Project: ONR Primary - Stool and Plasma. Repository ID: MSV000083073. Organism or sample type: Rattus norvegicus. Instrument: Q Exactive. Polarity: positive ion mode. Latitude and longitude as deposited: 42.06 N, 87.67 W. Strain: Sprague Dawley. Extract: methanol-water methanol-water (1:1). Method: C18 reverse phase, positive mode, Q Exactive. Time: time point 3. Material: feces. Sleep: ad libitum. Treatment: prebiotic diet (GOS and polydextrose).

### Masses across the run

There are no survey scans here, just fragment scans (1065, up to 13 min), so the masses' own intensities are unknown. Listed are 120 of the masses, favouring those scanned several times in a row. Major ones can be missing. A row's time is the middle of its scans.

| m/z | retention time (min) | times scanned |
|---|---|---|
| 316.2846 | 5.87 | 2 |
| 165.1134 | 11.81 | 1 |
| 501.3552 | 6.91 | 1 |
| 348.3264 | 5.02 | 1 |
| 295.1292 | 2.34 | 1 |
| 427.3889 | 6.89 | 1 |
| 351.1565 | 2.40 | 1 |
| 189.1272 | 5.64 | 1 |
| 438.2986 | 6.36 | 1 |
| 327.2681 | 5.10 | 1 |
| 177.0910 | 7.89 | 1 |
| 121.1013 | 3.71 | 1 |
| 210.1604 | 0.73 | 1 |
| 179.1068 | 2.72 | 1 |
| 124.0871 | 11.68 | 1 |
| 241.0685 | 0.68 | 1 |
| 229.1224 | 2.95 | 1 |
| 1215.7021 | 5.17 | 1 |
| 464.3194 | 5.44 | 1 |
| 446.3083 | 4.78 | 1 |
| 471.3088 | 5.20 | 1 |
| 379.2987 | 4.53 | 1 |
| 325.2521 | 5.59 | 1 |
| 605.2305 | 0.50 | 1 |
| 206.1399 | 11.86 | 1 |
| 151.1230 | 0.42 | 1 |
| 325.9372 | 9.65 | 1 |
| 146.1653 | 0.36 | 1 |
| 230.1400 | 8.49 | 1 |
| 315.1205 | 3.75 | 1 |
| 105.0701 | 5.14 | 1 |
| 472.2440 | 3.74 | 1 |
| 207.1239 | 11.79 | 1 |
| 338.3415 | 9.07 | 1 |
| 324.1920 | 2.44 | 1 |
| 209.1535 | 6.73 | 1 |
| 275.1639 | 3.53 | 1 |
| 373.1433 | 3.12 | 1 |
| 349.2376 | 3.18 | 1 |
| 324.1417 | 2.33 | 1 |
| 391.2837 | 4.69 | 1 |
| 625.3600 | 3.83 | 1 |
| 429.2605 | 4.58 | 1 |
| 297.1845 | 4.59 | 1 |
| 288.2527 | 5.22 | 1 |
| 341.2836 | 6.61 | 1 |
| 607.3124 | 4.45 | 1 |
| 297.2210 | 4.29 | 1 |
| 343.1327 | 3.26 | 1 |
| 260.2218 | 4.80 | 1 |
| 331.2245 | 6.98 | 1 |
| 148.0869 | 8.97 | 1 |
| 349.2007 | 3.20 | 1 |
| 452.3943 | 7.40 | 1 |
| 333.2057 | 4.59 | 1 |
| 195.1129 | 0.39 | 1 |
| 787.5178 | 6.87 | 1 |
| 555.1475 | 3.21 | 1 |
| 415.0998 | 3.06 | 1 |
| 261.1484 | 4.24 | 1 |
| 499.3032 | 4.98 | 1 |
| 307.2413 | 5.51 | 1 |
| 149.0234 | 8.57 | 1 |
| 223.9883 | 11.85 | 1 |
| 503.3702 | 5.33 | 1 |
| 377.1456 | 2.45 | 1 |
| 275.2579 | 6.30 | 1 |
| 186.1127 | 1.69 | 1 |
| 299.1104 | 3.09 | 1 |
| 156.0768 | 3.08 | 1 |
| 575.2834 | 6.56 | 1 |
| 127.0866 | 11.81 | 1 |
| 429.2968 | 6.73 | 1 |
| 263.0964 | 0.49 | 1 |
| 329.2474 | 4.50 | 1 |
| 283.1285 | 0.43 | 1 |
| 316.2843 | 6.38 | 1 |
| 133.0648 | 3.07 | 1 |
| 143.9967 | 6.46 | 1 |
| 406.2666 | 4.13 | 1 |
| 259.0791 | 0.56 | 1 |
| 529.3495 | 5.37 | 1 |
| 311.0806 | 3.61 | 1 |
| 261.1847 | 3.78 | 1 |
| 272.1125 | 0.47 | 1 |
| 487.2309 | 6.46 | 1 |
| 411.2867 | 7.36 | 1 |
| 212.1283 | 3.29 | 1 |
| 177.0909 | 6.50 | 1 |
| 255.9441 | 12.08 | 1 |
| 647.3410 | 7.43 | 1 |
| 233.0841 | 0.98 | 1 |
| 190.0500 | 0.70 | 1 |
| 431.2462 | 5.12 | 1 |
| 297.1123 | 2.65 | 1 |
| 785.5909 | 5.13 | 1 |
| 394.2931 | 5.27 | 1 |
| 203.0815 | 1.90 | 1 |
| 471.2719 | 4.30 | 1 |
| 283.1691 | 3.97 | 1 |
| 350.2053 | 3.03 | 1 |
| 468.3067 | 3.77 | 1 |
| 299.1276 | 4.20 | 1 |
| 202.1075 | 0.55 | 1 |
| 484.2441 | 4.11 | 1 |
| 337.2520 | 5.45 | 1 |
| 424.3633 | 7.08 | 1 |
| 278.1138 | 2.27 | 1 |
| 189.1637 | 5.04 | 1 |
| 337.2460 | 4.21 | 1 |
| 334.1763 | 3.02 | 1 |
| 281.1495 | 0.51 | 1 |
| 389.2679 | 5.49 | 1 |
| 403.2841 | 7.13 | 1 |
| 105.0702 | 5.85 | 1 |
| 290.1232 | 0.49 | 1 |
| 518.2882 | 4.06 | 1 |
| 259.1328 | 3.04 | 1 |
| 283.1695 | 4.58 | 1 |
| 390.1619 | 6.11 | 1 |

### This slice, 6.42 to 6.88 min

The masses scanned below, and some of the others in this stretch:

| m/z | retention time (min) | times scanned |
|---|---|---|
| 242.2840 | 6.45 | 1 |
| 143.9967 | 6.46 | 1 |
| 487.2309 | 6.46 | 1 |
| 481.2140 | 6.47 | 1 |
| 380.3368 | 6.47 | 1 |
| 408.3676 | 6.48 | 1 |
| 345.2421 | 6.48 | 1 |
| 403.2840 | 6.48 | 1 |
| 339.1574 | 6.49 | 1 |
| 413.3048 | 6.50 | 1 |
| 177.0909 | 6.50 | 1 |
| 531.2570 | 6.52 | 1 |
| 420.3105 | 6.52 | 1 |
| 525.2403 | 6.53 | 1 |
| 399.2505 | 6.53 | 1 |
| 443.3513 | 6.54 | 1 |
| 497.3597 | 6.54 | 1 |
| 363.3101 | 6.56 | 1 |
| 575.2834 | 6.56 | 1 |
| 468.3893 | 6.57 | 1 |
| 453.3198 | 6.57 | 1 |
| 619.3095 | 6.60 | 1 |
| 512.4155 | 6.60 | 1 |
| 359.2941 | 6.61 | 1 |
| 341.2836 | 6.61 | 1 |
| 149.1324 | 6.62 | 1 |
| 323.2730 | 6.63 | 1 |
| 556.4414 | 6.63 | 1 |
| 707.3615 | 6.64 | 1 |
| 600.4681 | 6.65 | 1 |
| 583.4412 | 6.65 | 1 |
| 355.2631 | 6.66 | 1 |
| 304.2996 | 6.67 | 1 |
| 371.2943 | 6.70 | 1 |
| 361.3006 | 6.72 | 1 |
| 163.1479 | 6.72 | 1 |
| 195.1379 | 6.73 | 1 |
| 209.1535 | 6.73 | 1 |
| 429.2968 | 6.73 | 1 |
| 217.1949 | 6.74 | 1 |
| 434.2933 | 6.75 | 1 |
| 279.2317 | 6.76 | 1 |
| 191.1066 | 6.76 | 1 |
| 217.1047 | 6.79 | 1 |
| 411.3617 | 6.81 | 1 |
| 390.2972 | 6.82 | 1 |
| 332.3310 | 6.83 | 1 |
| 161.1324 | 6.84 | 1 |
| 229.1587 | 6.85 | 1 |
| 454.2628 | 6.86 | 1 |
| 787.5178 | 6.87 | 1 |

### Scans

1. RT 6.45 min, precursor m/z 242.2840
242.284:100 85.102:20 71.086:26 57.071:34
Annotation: The ion is C16H36N+. Estimated probability 1.00.
Peak formulas, by exact mass: m/z 57.071 C4H9+; m/z 71.086 C5H11+; m/z 85.102 C6H13+; m/z 242.284 C16H36N+ precursor

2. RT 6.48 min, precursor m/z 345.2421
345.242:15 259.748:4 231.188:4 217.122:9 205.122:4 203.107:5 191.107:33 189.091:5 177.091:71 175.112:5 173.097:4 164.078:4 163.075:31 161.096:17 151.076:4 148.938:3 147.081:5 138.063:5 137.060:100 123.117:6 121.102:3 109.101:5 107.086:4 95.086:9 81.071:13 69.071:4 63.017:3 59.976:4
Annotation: The ion is C22H33O3+. Estimated probability 1.00.
Peak formulas, by exact mass: m/z 81.071 C6H9+; m/z 95.086 C7H11+; m/z 109.101 C8H13+; m/z 123.117 C9H15+; m/z 137.060 C8H9O2+; m/z 147.081 C10H11O+; m/z 151.076 C9H11O2+; m/z 161.096 C11H13O+; m/z 163.075 C10H11O2+; m/z 173.097 C12H13O+; m/z 175.112 C12H15O+; m/z 177.091 C11H13O2+; m/z 189.091 C12H13O2+; m/z 191.107 C12H15O2+; m/z 203.107 C13H15O2+; m/z 205.122 C13H17O2+; m/z 217.122 C14H17O2+; m/z 345.242 C22H33O3+ precursor

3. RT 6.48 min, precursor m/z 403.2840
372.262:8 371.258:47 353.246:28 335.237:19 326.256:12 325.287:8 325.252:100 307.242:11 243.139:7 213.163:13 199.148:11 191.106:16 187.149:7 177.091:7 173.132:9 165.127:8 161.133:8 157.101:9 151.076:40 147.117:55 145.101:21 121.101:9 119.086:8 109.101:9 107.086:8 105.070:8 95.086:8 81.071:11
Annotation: C25H39O4+; most likely C25H38O4 as [M+H]+. No structure assigned. Estimated probability 0.95.
Peak formulas, by exact mass: m/z 81.071 C6H9+; m/z 95.086 C7H11+; m/z 105.070 C8H9+; m/z 107.086 C8H11+; m/z 109.101 C8H13+; m/z 119.086 C9H11+; m/z 121.101 C9H13+; m/z 145.101 C11H13+; m/z 147.117 C11H15+; m/z 151.076 C9H11O2+; m/z 157.101 C12H13+; m/z 161.133 C12H17+; m/z 165.127 C11H17O+; m/z 173.132 C13H17+; m/z 177.091 C11H13O2+; m/z 187.149 C14H19+; m/z 191.106 C12H15O2+; m/z 199.148 C15H19+; m/z 213.163 C16H21+; m/z 243.139 C16H19O2+; m/z 307.242 C23H31+; m/z 325.252 C23H33O+ (loss of C2H6O3); m/z 335.237 C24H31O+; m/z 371.258 C24H35O3+ (loss of CH4O)
Candidates for C25H38O4 [M+H]+, with the chance of each: COC(=O)CCC(C)C1CCC2C3CCC4CC(=O)CCC4(C)C3CC(=O)C12C, p=0.27; COC(=O)CCC(C)C1CCC2C3CCC4CC5CCC4(C)C3(O5)C(=O)CC12C, p=0.05; COC(=O)CCC(C)C1CCC2C3C(=O)CC4CCCCC4(C)C3C(=O)CC12C, p=0.03; not listed, p=0.65

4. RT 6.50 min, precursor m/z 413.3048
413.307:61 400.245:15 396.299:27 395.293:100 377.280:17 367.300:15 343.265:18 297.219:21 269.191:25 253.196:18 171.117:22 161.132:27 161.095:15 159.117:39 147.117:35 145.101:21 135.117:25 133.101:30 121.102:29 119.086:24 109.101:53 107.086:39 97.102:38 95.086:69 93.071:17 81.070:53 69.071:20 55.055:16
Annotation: The ion is C27H41O3+. Estimated probability 1.00.
Peak formulas, by exact mass: m/z 55.055 C4H7+; m/z 69.071 C5H9+; m/z 81.070 C6H9+; m/z 93.071 C7H9+; m/z 95.086 C7H11+; m/z 97.102 C7H13+; m/z 107.086 C8H11+; m/z 109.101 C8H13+; m/z 119.086 C9H11+; m/z 121.102 C9H13+; m/z 133.101 C10H13+; m/z 135.117 C10H15+; m/z 145.101 C11H13+; m/z 147.117 C11H15+; m/z 159.117 C12H15+; m/z 161.095 C11H13O+; m/z 161.132 C12H17+; m/z 171.117 C13H15+; m/z 253.196 C19H25+; m/z 269.191 C19H25O+; m/z 367.300 C26H39O+ (loss of CH2O2); m/z 395.293 C27H39O2+ (loss of H2O); m/z 413.307 C27H41O3+ precursor

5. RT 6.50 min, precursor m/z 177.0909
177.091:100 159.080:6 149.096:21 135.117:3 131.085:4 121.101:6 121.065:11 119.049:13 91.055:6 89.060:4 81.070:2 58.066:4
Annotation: The ion is C11H13O2+. Possibly formed in the source. Estimated probability 1.00.
Peak formulas, by exact mass: m/z 81.070 C6H9+ (loss of C5H4O2); m/z 91.055 C7H7+ (loss of C4H6O2); m/z 119.049 C8H7O+ (loss of C3H6O); m/z 121.065 C8H9O+ (loss of C3H4O); m/z 121.101 C9H13+ (loss of C2O2); m/z 131.085 C10H11+ (loss of CH2O2); m/z 149.096 C10H13O+ (loss of CO); m/z 159.080 C11H11O+ (loss of H2O); m/z 177.091 C11H13O2+ precursor

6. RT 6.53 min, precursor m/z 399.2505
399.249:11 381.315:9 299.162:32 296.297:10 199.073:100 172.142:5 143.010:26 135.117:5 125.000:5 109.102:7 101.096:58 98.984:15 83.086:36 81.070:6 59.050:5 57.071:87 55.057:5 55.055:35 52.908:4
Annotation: Best structure, with high confidence: Tri(butoxyethyl)phosphate, CCCCOCCOP(=O)(OCCOCCCC)OCCOCCCC (C18H39O7P, [M+H]+). Estimated probability 0.96. Class: Organic phosphoric acids and derivatives.
Peak formulas, by exact mass: m/z 55.055 C4H7+; m/z 57.071 C4H9+ from *CCCC; m/z 59.050 C3H7O+; m/z 81.070 C6H9+; m/z 83.086 C6H11+; m/z 98.984 H4O4P+; m/z 101.096 C6H13O+ from *CCOCCCC; m/z 109.102 C8H13+; m/z 125.000 C2H6O4P+; m/z 135.117 C10H15+; m/z 143.010 C2H8O5P+; m/z 199.073 C6H16O5P+; m/z 299.162 C12H28O6P+ from *OP(=O)(OCCOCCCC)OCCOCCCC; m/z 399.249 C18H40O7P+ precursor
Candidates for C18H39O7P [M+H]+, with the chance of each: Tri(butoxyethyl)phosphate, CCCCOCCOP(=O)(OCCOCCCC)OCCOCCCC, p=0.96; not listed, p=0.04

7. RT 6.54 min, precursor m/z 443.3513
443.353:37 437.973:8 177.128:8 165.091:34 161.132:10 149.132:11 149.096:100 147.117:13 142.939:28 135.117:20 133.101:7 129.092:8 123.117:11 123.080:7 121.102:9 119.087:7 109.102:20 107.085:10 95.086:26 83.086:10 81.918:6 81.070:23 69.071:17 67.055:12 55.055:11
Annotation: The ion is C29H47O3+. Estimated probability 0.99. Class: Prenol lipids.
Peak formulas, by exact mass: m/z 55.055 C4H7+; m/z 67.055 C5H7+; m/z 69.071 C5H9+; m/z 81.070 C6H9+; m/z 83.086 C6H11+; m/z 95.086 C7H11+; m/z 107.085 C8H11+; m/z 109.102 C8H13+; m/z 119.087 C9H11+; m/z 121.102 C9H13+; m/z 123.080 C8H11O+; m/z 123.117 C9H15+; m/z 129.092 C7H13O2+; m/z 133.101 C10H13+; m/z 135.117 C10H15+; m/z 147.117 C11H15+; m/z 149.096 C10H13O+; m/z 149.132 C11H17+; m/z 161.132 C12H17+; m/z 165.091 C10H13O2+; m/z 177.128 C12H17O+; m/z 443.353 C29H47O3+ precursor

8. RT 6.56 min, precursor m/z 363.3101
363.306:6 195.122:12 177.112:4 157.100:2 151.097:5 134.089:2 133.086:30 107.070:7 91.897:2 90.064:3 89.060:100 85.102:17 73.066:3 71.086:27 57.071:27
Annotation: Formula C20H42O5, ion [M+H]+. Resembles 3,6,9,12-Tetraoxatetracosan-1-ol (CCCCCCCCCCCCOCCOCCOCCOCCO) but not peak for peak; possibly an isomer. Chain isomers are possible.
Peak formulas, by exact mass: m/z 57.071 C4H9+; m/z 71.086 C5H11+; m/z 73.066 C4H9O+; m/z 85.102 C6H13+; m/z 107.070 C4H11O3+; m/z 151.097 C6H15O4+; m/z 195.122 C8H19O5+

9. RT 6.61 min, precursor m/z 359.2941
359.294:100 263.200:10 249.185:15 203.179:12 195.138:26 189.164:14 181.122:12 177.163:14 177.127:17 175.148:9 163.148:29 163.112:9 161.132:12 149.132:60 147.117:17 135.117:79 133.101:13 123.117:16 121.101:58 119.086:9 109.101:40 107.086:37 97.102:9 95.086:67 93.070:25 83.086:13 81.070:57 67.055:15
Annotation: [M+H-H2O]+, C24H40O3, C1CC(O)CC2CCC3C(CCC4(C)C(C(C)CCC(=O)O)CCC34)C12C, Lithocholic acid [level 2].
Peak formulas, by exact mass: m/z 67.055 C5H7+; m/z 81.070 C6H9+; m/z 83.086 C6H11+; m/z 93.070 C7H9+; m/z 95.086 C7H11+; m/z 97.102 C7H13+; m/z 107.086 C8H11+; m/z 109.101 C8H13+; m/z 119.086 C9H11+; m/z 121.101 C9H13+; m/z 123.117 C9H15+; m/z 133.101 C10H13+; m/z 135.117 C10H15+; m/z 147.117 C11H15+; m/z 149.132 C11H17+; m/z 161.132 C12H17+; m/z 163.112 C11H15O+; m/z 163.148 C12H19+; m/z 175.148 C13H19+; m/z 177.127 C12H17O+; m/z 177.163 C13H21+; m/z 181.122 C11H17O2+; m/z 189.164 C14H21+; m/z 195.138 C12H19O2+; m/z 203.179 C15H23+; m/z 249.185 C16H25O2+; m/z 263.200 C17H27O2+ (loss of C7H12); m/z 359.294 C24H39O2+ precursor

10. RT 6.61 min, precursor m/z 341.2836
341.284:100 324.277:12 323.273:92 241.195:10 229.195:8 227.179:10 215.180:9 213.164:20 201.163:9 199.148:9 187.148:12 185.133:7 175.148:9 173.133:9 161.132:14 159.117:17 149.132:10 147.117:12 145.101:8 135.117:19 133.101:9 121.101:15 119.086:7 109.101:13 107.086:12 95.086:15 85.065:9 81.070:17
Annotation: Appears at about the same time as scan 9, and together they fit one molecule, C24H40O3, as [M+H-H2O]+ there and [M+H-2H2O]+ here. That would make the ion C24H37O+.
Peak formulas, by exact mass: m/z 81.070 C6H9+; m/z 85.065 C5H9O+; m/z 95.086 C7H11+; m/z 107.086 C8H11+; m/z 109.101 C8H13+; m/z 119.086 C9H11+; m/z 121.101 C9H13+; m/z 133.101 C10H13+; m/z 135.117 C10H15+; m/z 145.101 C11H13+; m/z 147.117 C11H15+; m/z 149.132 C11H17+; m/z 159.117 C12H15+; m/z 161.132 C12H17+; m/z 173.133 C13H17+; m/z 175.148 C13H19+; m/z 185.133 C14H17+; m/z 187.148 C14H19+; m/z 199.148 C15H19+; m/z 213.164 C16H21+; m/z 215.180 C16H23+; m/z 227.179 C17H23+; m/z 229.195 C17H25+; m/z 241.195 C18H25+; m/z 323.273 C24H35+ (loss of H2O); m/z 341.284 C24H37O+ precursor
Candidates, with the chance of each: CC(CCC=O)C1CCC2C3CCC4CC(O)CCC4(C)C3=CCC12C as [M+H-H2O]+, p=0.04; CC(=O)CCCC1CCC2C3CC=C4CC(O)CCC4(C)C3CCC12C as [M+H-H2O]+, p=0.03; Lithocholic acid, CC(CCC(=O)O)C1CCC2C3CCC4CC(O)CCC4(C)C3CCC12C as [M+H-2H2O]+, p=0.03; not listed, p=0.90

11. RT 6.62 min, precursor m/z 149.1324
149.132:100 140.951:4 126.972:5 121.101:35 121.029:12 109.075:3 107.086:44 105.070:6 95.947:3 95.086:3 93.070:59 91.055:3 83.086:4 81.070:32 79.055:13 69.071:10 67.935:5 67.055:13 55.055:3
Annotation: The ion is C11H17+. Estimated probability 1.00.
Peak formulas, by exact mass: m/z 55.055 C4H7+ (loss of C7H10); m/z 67.055 C5H7+ (loss of C6H10); m/z 69.071 C5H9+ (loss of C6H8); m/z 79.055 C6H7+ (loss of C5H10); m/z 81.070 C6H9+ (loss of C5H8); m/z 83.086 C6H11+ (loss of C5H6); m/z 91.055 C7H7+ (loss of C4H10); m/z 93.070 C7H9+ (loss of C4H8); m/z 95.086 C7H11+ (loss of C4H6); m/z 105.070 C8H9+ (loss of C3H8); m/z 107.086 C8H11+ (loss of C3H6); m/z 121.101 C9H13+ (loss of C2H4); m/z 149.132 C11H17+ precursor

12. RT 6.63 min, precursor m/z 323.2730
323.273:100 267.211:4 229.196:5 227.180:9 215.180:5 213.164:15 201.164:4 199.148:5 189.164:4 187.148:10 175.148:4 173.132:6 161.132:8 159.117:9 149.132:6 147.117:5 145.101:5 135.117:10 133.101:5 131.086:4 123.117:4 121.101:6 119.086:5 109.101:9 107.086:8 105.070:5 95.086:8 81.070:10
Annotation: The ion is C24H35+. Estimated probability 0.94.
Peak formulas, by exact mass: m/z 81.070 C6H9+; m/z 95.086 C7H11+; m/z 105.070 C8H9+; m/z 107.086 C8H11+; m/z 109.101 C8H13+; m/z 119.086 C9H11+; m/z 121.101 C9H13+; m/z 123.117 C9H15+; m/z 131.086 C10H11+; m/z 133.101 C10H13+; m/z 135.117 C10H15+; m/z 145.101 C11H13+; m/z 147.117 C11H15+; m/z 149.132 C11H17+; m/z 159.117 C12H15+; m/z 161.132 C12H17+; m/z 173.132 C13H17+; m/z 175.148 C13H19+; m/z 187.148 C14H19+; m/z 189.164 C14H21+; m/z 199.148 C15H19+; m/z 201.164 C15H21+; m/z 213.164 C16H21+; m/z 215.180 C16H23+; m/z 227.180 C17H23+ (loss of C7H12); m/z 229.196 C17H25+ (loss of C7H10); m/z 267.211 C20H27+ (loss of C4H8); m/z 323.273 C24H35+ precursor

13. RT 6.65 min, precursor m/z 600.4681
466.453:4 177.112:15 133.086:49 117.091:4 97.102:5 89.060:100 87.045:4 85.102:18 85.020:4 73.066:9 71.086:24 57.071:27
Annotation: [M+NH4]+ of Polidocanol (C30H62O10); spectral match. CCCCCCCCCCCCOCCOCCOCCOCCOCCOCCOCCOCCOCCO Chain isomers are possible.
Peak formulas, by exact mass: m/z 57.071 C4H9+; m/z 71.086 C5H11+; m/z 73.066 C4H9O+; m/z 85.102 C6H13+; m/z 89.060 C4H9O2+; m/z 117.091 C6H13O2+; m/z 133.086 C6H13O3+; m/z 177.112 C8H17O4+

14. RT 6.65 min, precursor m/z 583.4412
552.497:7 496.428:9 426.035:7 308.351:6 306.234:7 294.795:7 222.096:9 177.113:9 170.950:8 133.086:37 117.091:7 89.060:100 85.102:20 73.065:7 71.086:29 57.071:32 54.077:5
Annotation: Appears at about the same time as scan 13, and together they fit one molecule, C30H62O10, as [M+NH4]+ there and [M+H]+ here. Likely Polidocanol, CCCCCCCCCCCCOCCOCCOCCOCCOCCOCCOCCOCCOCCO or a close isomer (C30H62O10, [M+H]+). Estimated probability 0.84.
Peak formulas, by exact mass: m/z 57.071 C4H9+; m/z 71.086 C5H11+; m/z 73.065 C4H9O+; m/z 85.102 C6H13+; m/z 89.060 C4H9O2+; m/z 117.091 C6H13O2+; m/z 133.086 C6H13O3+; m/z 177.113 C8H17O4+

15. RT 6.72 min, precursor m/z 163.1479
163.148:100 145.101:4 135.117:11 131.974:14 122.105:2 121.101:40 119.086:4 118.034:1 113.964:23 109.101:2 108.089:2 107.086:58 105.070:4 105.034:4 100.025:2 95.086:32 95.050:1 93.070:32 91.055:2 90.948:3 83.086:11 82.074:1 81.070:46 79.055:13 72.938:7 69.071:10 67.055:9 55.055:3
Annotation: The ion is C12H19+. Estimated probability 0.99.
Peak formulas, by exact mass: m/z 55.055 C4H7+; m/z 67.055 C5H7+ (loss of C7H12); m/z 69.071 C5H9+ (loss of C7H10); m/z 79.055 C6H7+ (loss of C6H12); m/z 81.070 C6H9+ (loss of C6H10); m/z 83.086 C6H11+ (loss of C6H8); m/z 93.070 C7H9+ (loss of C5H10); m/z 95.086 C7H11+ (loss of C5H8); m/z 105.070 C8H9+ (loss of C4H10); m/z 107.086 C8H11+ (loss of C4H8); m/z 119.086 C9H11+ (loss of C3H8); m/z 121.101 C9H13+ (loss of C3H6); m/z 135.117 C10H15+ (loss of C2H4); m/z 163.148 C12H19+ precursor

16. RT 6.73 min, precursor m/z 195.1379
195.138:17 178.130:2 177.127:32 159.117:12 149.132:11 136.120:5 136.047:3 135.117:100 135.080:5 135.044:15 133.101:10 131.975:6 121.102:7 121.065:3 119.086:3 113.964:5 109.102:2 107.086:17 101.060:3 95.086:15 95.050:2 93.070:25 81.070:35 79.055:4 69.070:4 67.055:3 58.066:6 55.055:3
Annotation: The ion is C12H19O2+. Estimated probability 1.00.
Peak formulas, by exact mass: m/z 69.070 C5H9+; m/z 79.055 C6H7+; m/z 81.070 C6H9+; m/z 93.070 C7H9+; m/z 95.086 C7H11+; m/z 107.086 C8H11+ (loss of C4H8O2); m/z 121.102 C9H13+ (loss of C3H6O2); m/z 133.101 C10H13+ (loss of C2H6O2); m/z 135.080 C9H11O+ (loss of C3H8O); m/z 135.117 C10H15+ (loss of C2H4O2); m/z 149.132 C11H17+ (loss of CH2O2); m/z 159.117 C12H15+ (loss of 2 H2O); m/z 177.127 C12H17O+ (loss of H2O); m/z 195.138 C12H19O2+ precursor

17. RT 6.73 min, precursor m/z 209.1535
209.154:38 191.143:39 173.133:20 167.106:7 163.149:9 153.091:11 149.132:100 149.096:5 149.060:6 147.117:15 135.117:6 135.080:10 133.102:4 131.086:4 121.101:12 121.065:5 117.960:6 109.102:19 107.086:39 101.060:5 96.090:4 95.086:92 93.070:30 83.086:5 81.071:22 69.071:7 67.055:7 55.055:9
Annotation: The ion is C13H21O2+. Estimated probability 1.00.
Peak formulas, by exact mass: m/z 55.055 C4H7+; m/z 67.055 C5H7+; m/z 69.071 C5H9+; m/z 81.071 C6H9+; m/z 83.086 C6H11+; m/z 93.070 C7H9+; m/z 95.086 C7H11+; m/z 101.060 C5H9O2+; m/z 107.086 C8H11+; m/z 109.102 C8H13+; m/z 121.065 C8H9O+ (loss of C5H12O); m/z 121.101 C9H13+ (loss of C4H8O2); m/z 131.086 C10H11+; m/z 133.102 C10H13+ (loss of C3H8O2); m/z 135.080 C9H11O+ (loss of C4H10O); m/z 135.117 C10H15+ (loss of C3H6O2); m/z 147.117 C11H15+ (loss of C2H6O2); m/z 149.096 C10H13O+ (loss of C3H8O); m/z 149.132 C11H17+ (loss of C2H4O2); m/z 153.091 C9H13O2+ (loss of C4H8); m/z 163.149 C12H19+ (loss of CH2O2); m/z 167.106 C10H15O2+ (loss of C3H6); m/z 173.133 C13H17+ (loss of 2 H2O); m/z 191.143 C13H19O+ (loss of H2O); m/z 209.154 C13H21O2+ precursor

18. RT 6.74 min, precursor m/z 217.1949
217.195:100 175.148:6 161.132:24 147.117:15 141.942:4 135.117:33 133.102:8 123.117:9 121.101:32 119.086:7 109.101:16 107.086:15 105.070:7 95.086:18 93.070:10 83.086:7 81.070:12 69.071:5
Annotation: The ion is C16H25+. Estimated probability 1.00.
Peak formulas, by exact mass: m/z 69.071 C5H9+; m/z 81.070 C6H9+; m/z 83.086 C6H11+; m/z 93.070 C7H9+; m/z 95.086 C7H11+; m/z 105.070 C8H9+; m/z 107.086 C8H11+; m/z 109.101 C8H13+; m/z 119.086 C9H11+ (loss of C7H14); m/z 121.101 C9H13+ (loss of C7H12); m/z 123.117 C9H15+ (loss of C7H10); m/z 133.102 C10H13+ (loss of C6H12); m/z 135.117 C10H15+ (loss of C6H10); m/z 147.117 C11H15+ (loss of C5H10); m/z 161.132 C12H17+ (loss of C4H8); m/z 175.148 C13H19+ (loss of C3H6); m/z 217.195 C16H25+ precursor

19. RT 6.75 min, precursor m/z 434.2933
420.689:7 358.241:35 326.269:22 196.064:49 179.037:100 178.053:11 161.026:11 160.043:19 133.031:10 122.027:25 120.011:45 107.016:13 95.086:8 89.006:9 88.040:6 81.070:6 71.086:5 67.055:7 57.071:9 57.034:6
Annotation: C22H44NO5S+; most likely C22H43NO5S as [M+H]+. No structure assigned. Estimated probability 0.98.
Peak formulas, by exact mass: m/z 57.034 C3H5O+; m/z 57.071 C4H9+; m/z 67.055 C5H7+; m/z 71.086 C5H11+; m/z 81.070 C6H9+; m/z 88.040 C3H6NO2+; m/z 89.006 C3H5OS+; m/z 95.086 C7H11+; m/z 107.016 C3H7O2S+; m/z 120.011 C3H6NO2S+; m/z 122.027 C3H8NO2S+; m/z 133.031 C5H9O2S+; m/z 160.043 C6H10NO2S+; m/z 161.026 C6H9O3S+; m/z 178.053 C6H12NO3S+; m/z 179.037 C6H11O4S+; m/z 196.064 C6H14NO4S+; m/z 326.269 C19H36NO3+; m/z 358.241 C19H36NO3S+ (loss of C3H8O2)
Candidates for C22H43NO5S [M+H]+, with the chance of each: CCCCCCCCCCCCCCCC(=O)NC(CSCC(O)CO)C(=O)O, p=0.50; CCCCCCCCCCCCCCCC(=O)NC(CSC(CO)CO)C(=O)O, p=0.09; not listed, p=0.41

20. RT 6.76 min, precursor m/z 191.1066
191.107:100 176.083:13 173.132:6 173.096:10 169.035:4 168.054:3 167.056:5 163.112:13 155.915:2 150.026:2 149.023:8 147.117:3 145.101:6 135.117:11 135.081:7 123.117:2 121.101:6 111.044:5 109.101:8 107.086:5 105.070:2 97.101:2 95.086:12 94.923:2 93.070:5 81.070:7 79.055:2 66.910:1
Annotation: The ion is C12H15O2+. Estimated probability 1.00.
Peak formulas, by exact mass: m/z 79.055 C6H7+; m/z 81.070 C6H9+; m/z 93.070 C7H9+ (loss of C5H6O2); m/z 95.086 C7H11+ (loss of C5H4O2); m/z 105.070 C8H9+ (loss of C4H6O2); m/z 107.086 C8H11+ (loss of C4H4O2); m/z 109.101 C8H13+ (loss of C4H2O2); m/z 111.044 C6H7O2+ (loss of C6H8); m/z 121.101 C9H13+ (loss of C3H2O2); m/z 135.081 C9H11O+ (loss of C3H4O); m/z 135.117 C10H15+ (loss of C2O2); m/z 145.101 C11H13+ (loss of CH2O2); m/z 147.117 C11H15+ (loss of CO2); m/z 163.112 C11H15O+ (loss of CO); m/z 173.096 C12H13O+ (loss of H2O); m/z 176.083 C11H12O2+•; m/z 191.107 C12H15O2+ precursor

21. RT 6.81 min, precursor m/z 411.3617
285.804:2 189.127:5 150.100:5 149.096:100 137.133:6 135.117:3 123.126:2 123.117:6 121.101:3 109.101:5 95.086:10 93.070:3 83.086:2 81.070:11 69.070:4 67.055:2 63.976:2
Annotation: The ion is C29H47O+. Estimated probability 0.92. Class: Prenol lipids.
Peak formulas, by exact mass: m/z 81.070 C6H9+; m/z 95.086 C7H11+; m/z 109.101 C8H13+; m/z 123.117 C9H15+; m/z 137.133 C10H17+; m/z 149.096 C10H13O+; m/z 189.127 C13H17O+

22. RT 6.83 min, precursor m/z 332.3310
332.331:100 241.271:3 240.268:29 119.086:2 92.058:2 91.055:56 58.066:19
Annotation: Benzyl-dimethyl-tetradecylammonium, CCCCCCCCCCCCCC[N+](C)(C)Cc1ccccc1 or a close isomer (C23H42N, [M]+). Estimated probability 0.97.
Peak formulas, by exact mass: m/z 58.066 C3H8N+; m/z 91.055 C7H7+; m/z 240.268 C16H34N+ (loss of C7H8); m/z 332.331 C23H42N+ precursor

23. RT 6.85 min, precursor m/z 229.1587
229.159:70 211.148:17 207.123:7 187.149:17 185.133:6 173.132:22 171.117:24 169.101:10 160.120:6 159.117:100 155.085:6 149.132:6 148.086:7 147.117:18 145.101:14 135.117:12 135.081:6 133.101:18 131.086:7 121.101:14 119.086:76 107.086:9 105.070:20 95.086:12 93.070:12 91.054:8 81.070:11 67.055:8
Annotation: The ion is C16H21O+. Estimated probability 0.99.
Peak formulas, by exact mass: m/z 67.055 C5H7+; m/z 81.070 C6H9+; m/z 91.054 C7H7+; m/z 93.070 C7H9+; m/z 95.086 C7H11+; m/z 105.070 C8H9+; m/z 107.086 C8H11+; m/z 119.086 C9H11+; m/z 121.101 C9H13+; m/z 131.086 C10H11+ (loss of C6H10O); m/z 133.101 C10H13+ (loss of C6H8O); m/z 135.081 C9H11O+ (loss of C7H10); m/z 135.117 C10H15+ (loss of C6H6O); m/z 145.101 C11H13+ (loss of C5H8O); m/z 147.117 C11H15+ (loss of C5H6O); m/z 149.132 C11H17+ (loss of C5H4O); m/z 155.085 C12H11+ (loss of C4H10O); m/z 159.117 C12H15+ (loss of C4H6O); m/z 169.101 C13H13+ (loss of C3H8O); m/z 171.117 C13H15+ (loss of C3H6O); m/z 173.132 C13H17+ (loss of C3H4O); m/z 185.133 C14H17+ (loss of C2H4O); m/z 187.149 C14H19+ (loss of C2H2O); m/z 211.148 C16H19+ (loss of H2O); m/z 229.159 C16H21O+ precursor

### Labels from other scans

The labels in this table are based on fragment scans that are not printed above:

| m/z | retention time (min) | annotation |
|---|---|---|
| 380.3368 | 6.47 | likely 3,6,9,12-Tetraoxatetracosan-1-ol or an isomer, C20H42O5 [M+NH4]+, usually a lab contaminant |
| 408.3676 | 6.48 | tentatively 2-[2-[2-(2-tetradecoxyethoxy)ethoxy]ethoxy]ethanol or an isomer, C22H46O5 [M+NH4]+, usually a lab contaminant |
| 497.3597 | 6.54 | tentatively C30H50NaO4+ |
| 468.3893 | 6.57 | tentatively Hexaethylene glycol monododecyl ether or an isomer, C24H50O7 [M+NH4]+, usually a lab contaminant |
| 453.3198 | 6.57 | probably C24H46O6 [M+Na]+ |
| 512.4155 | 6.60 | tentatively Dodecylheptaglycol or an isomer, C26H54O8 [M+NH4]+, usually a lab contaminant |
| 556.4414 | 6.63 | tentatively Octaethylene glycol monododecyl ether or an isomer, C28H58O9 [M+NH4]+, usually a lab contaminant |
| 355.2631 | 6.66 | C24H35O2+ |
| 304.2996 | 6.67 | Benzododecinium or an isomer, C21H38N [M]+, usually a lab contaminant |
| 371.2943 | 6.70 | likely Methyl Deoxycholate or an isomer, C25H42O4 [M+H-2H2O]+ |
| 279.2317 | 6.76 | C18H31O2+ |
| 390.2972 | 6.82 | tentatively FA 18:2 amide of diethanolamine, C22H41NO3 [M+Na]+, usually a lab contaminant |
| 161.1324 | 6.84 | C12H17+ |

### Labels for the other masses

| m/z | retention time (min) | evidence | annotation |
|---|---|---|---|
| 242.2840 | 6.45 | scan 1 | C16H36N+ |
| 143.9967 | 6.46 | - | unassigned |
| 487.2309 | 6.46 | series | probably a PEG-type polymer or detergent, in a series with steps of C2H4O |
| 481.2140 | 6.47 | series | probably a PEG-type polymer or detergent, in a series with steps of C2H4O |
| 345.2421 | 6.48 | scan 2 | C22H33O3+ |
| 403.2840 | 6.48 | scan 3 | probably C25H38O4 [M+H]+ |
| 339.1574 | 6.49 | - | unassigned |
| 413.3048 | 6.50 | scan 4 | C27H41O3+ |
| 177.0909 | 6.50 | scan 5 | C11H13O2+ |
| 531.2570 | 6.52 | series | probably a PEG-type polymer or detergent, in a series with steps of C2H4O |
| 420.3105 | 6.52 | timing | probably [M+NH4]+ of the molecule that gives 403.2840 (C25H38O4) |
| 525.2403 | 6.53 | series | probably a PEG-type polymer or detergent, in a series with steps of C2H4O |
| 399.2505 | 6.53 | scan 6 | Tri(butoxyethyl)phosphate, C18H39O7P [M+H]+, usually a lab contaminant |
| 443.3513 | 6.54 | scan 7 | C29H47O3+ |
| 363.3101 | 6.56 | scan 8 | tentatively 3,6,9,12-Tetraoxatetracosan-1-ol or an isomer, C20H42O5 [M+H]+, usually a lab contaminant |
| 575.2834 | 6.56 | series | probably a PEG-type polymer or detergent, in a series with steps of C2H4O |
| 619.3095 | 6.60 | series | probably a PEG-type polymer or detergent, in a series with steps of C2H4O |
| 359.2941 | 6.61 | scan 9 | putatively Lithocholic acid, C24H40O3 [M+H-H2O]+ |
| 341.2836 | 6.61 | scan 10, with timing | probably [M+H-2H2O]+ of the molecule that gives 359.2941 (putatively Lithocholic acid) |
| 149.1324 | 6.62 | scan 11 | C11H17+ |
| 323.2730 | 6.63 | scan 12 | C24H35+ |
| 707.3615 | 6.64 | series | probably a PEG-type polymer or detergent, in a series with steps of C2H4O |
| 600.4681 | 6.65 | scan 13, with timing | probably [M+NH4]+ of the molecule that gives 583.4412 (likely Polidocanol or an isomer), usually a lab contaminant |
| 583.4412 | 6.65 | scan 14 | likely Polidocanol or an isomer, C30H62O10 [M+H]+, usually a lab contaminant |
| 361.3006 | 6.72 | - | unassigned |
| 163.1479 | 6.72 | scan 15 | C12H19+ |
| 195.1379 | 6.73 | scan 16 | C12H19O2+ |
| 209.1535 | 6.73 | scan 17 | C13H21O2+ |
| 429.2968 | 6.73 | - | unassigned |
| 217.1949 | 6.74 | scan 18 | C16H25+ |
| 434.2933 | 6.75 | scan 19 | probably C22H43NO5S [M+H]+ |
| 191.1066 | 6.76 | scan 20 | C12H15O2+ |
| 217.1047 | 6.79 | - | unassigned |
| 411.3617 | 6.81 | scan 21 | C29H47O+ |
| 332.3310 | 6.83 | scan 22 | Benzyl-dimethyl-tetradecylammonium or an isomer, C23H42N [M]+, usually a lab contaminant |
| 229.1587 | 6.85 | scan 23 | C16H21O+ |
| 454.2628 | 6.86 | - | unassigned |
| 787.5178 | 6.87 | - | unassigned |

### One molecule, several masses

- At 6.48 min, 2 masses probably come from one molecule, C25H38O4: 403.2840 [M+H]+ and 420.3105 [M+NH4]+.
- At 6.61 min, 2 masses probably come from one molecule, putatively Lithocholic acid (C24H40O3): 359.2941 [M+H-H2O]+ and 341.2836 [M+H-2H2O]+.
- At 6.65 min, 2 masses probably come from one molecule, likely Polidocanol or an isomer (C30H62O10), usually a lab contaminant: 583.4412 [M+H]+ and 600.4681 [M+NH4]+.